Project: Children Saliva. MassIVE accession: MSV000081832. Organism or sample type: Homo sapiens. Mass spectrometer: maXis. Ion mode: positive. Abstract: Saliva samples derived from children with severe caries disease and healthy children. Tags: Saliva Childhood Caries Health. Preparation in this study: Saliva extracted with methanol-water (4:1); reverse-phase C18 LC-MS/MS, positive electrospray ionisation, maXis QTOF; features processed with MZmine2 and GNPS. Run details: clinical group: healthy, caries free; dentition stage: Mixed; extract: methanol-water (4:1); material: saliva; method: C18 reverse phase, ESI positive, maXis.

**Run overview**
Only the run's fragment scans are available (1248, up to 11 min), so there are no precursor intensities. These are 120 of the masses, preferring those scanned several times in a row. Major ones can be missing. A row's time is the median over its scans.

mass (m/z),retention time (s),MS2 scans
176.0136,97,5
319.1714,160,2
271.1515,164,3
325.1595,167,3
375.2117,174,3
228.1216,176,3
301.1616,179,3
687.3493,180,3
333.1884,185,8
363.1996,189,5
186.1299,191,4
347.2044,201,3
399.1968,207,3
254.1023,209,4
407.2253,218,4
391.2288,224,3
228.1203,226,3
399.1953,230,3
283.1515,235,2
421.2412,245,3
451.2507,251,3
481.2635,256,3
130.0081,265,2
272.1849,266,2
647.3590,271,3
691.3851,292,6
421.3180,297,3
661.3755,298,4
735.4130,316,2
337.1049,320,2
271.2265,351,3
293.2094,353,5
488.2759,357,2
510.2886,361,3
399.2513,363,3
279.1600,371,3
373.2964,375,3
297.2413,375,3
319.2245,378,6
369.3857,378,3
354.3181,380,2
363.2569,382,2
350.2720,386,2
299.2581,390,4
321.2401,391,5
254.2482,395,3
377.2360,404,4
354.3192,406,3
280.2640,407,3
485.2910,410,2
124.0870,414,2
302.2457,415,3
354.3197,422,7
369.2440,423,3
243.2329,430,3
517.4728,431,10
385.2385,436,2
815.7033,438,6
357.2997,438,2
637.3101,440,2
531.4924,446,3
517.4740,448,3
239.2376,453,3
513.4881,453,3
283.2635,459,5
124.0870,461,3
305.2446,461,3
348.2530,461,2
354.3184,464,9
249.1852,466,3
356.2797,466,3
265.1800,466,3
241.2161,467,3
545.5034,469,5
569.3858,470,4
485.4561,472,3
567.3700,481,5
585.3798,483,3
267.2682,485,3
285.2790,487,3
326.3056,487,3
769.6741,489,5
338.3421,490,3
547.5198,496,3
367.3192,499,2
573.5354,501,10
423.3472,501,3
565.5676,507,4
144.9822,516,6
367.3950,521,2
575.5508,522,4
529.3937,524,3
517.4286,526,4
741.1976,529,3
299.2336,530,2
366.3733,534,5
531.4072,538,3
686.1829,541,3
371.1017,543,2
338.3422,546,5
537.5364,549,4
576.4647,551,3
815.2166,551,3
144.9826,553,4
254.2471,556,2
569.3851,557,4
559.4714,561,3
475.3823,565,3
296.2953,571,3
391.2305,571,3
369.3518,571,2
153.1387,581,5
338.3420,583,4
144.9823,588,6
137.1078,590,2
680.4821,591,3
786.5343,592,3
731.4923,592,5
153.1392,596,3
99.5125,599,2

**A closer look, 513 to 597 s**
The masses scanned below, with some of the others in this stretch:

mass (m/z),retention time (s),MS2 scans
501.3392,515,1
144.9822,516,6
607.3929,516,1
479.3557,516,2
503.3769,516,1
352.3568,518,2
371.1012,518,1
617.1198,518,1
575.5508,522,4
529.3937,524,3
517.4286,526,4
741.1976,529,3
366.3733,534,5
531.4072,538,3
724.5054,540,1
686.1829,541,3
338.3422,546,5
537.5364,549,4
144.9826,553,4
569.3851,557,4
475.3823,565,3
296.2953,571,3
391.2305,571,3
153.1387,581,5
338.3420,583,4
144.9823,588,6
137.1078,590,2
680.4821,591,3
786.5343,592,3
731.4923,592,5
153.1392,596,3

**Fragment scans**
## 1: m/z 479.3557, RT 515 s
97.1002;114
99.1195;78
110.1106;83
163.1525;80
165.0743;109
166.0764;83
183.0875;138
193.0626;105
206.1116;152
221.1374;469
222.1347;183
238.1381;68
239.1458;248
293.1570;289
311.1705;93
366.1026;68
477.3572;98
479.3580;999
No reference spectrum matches. No formula scored well. Low-mass fragments fit 97.1002 C7H13+.

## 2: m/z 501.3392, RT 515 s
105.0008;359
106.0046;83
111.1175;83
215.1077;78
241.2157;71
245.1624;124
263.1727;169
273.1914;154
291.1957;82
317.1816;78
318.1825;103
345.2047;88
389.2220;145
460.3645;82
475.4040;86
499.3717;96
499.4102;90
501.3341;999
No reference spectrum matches. No formula scored well. Low-mass fragments fit 111.1175 C8H15+.

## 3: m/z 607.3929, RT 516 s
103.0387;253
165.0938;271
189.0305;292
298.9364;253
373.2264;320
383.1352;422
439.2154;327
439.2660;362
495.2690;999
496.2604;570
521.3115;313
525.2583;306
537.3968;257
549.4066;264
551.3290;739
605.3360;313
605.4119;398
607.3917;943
Ion formula probably C38H56O4P+. This scan alone may not settle the call. Some main peaks are unassigned, so the spectrum may be mixed.

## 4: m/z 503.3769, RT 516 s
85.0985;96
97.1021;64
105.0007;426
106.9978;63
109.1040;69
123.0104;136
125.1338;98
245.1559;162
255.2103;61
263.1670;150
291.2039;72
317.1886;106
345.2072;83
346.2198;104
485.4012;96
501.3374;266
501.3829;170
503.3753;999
Ion formula probably C28H55O5S+.

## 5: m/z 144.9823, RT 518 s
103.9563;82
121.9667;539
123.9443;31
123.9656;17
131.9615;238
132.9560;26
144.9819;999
Likely inorganic or metal-containing ion.

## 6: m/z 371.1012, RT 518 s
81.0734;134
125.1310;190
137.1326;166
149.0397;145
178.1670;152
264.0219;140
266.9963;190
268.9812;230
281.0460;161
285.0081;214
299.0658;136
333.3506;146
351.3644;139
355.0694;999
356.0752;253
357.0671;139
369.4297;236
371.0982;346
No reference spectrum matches. No formula scored well. Low-mass fragments fit 137.1326 C10H17+.

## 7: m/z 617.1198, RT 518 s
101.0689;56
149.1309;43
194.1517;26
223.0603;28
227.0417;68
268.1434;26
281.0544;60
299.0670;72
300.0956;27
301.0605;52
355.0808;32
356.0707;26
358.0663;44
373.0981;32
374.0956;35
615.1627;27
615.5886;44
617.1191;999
Ion formula probably C24H25ClF3N6O6S+.
Assigned peaks:
- 194.1517 C10H18N4+•
- 617.1191 C24H25ClF3N6O6S+ precursor

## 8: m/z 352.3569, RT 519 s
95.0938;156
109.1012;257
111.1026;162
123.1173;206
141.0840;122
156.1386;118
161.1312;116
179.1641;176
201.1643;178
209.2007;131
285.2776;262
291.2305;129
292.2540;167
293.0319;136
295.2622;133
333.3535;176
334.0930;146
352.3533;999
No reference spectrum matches. No formula scored well. Low-mass fragments fit 156.1386 C9H18NO+, 123.1173 C9H15+, 109.1012 C8H13+.

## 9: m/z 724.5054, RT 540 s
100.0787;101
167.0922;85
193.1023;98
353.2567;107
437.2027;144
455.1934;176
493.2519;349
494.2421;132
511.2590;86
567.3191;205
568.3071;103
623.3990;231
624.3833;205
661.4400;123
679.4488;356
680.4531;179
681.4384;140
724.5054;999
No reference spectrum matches. No formula scored well. Losses from the precursor: C2H7N to 679.4488.

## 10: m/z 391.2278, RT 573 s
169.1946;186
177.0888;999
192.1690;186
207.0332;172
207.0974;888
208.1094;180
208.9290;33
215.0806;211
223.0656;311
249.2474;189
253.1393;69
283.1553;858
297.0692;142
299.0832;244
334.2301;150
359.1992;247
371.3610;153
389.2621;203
Tentatively Hexa(methoxymethyl)melamine, COCN(COC)c1nc(N(COC)COC)nc(N(COC)COC)n1 (C15H30N6O6, [M+H]+). This scan alone may not settle the call.
Chance of each structure for C15H30N6O6 [M+H]+:
- 68% Hexa(methoxymethyl)melamine, COCN(COC)c1nc(N(COC)COC)nc(N(COC)COC)n1
- 32% none of these
Assigned peaks:
- 177.0888 C7H9N6+
- 215.0806 C12H11N2O2+
- 223.0656 C5H11N4O6+ (loss of C10H20N2)
- 253.1393 C9H21N2O6+ (loss of C6H10N4)

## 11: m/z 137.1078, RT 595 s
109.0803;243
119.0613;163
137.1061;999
Ion formula probably C8H13N2+. This scan alone may not settle the call.

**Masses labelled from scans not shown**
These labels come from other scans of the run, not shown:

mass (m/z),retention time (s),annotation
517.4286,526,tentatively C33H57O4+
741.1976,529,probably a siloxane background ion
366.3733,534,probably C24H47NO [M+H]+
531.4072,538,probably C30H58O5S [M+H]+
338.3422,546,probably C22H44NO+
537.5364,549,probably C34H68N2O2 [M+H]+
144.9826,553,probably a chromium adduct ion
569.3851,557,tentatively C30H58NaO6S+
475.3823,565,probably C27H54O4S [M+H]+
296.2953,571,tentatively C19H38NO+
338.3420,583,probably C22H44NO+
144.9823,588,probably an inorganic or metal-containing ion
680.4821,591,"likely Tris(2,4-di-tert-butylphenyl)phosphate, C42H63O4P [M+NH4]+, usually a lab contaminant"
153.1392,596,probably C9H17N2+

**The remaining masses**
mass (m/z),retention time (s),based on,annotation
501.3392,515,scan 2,unlabelled
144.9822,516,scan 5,probably an inorganic or metal-containing ion
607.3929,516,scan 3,tentatively C38H56O4P+ (the spectrum may be mixed)
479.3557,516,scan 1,unlabelled
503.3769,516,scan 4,tentatively C28H55O5S+
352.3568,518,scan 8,unlabelled
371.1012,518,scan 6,unlabelled
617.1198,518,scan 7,tentatively C24H25ClF3N6O6S+
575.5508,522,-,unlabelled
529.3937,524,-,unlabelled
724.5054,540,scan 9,unlabelled
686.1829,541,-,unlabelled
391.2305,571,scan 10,"tentatively Hexa(methoxymethyl)melamine, C15H30N6O6 [M+H]+, usually a lab contaminant"
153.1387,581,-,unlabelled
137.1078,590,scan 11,tentatively C8H13N2+
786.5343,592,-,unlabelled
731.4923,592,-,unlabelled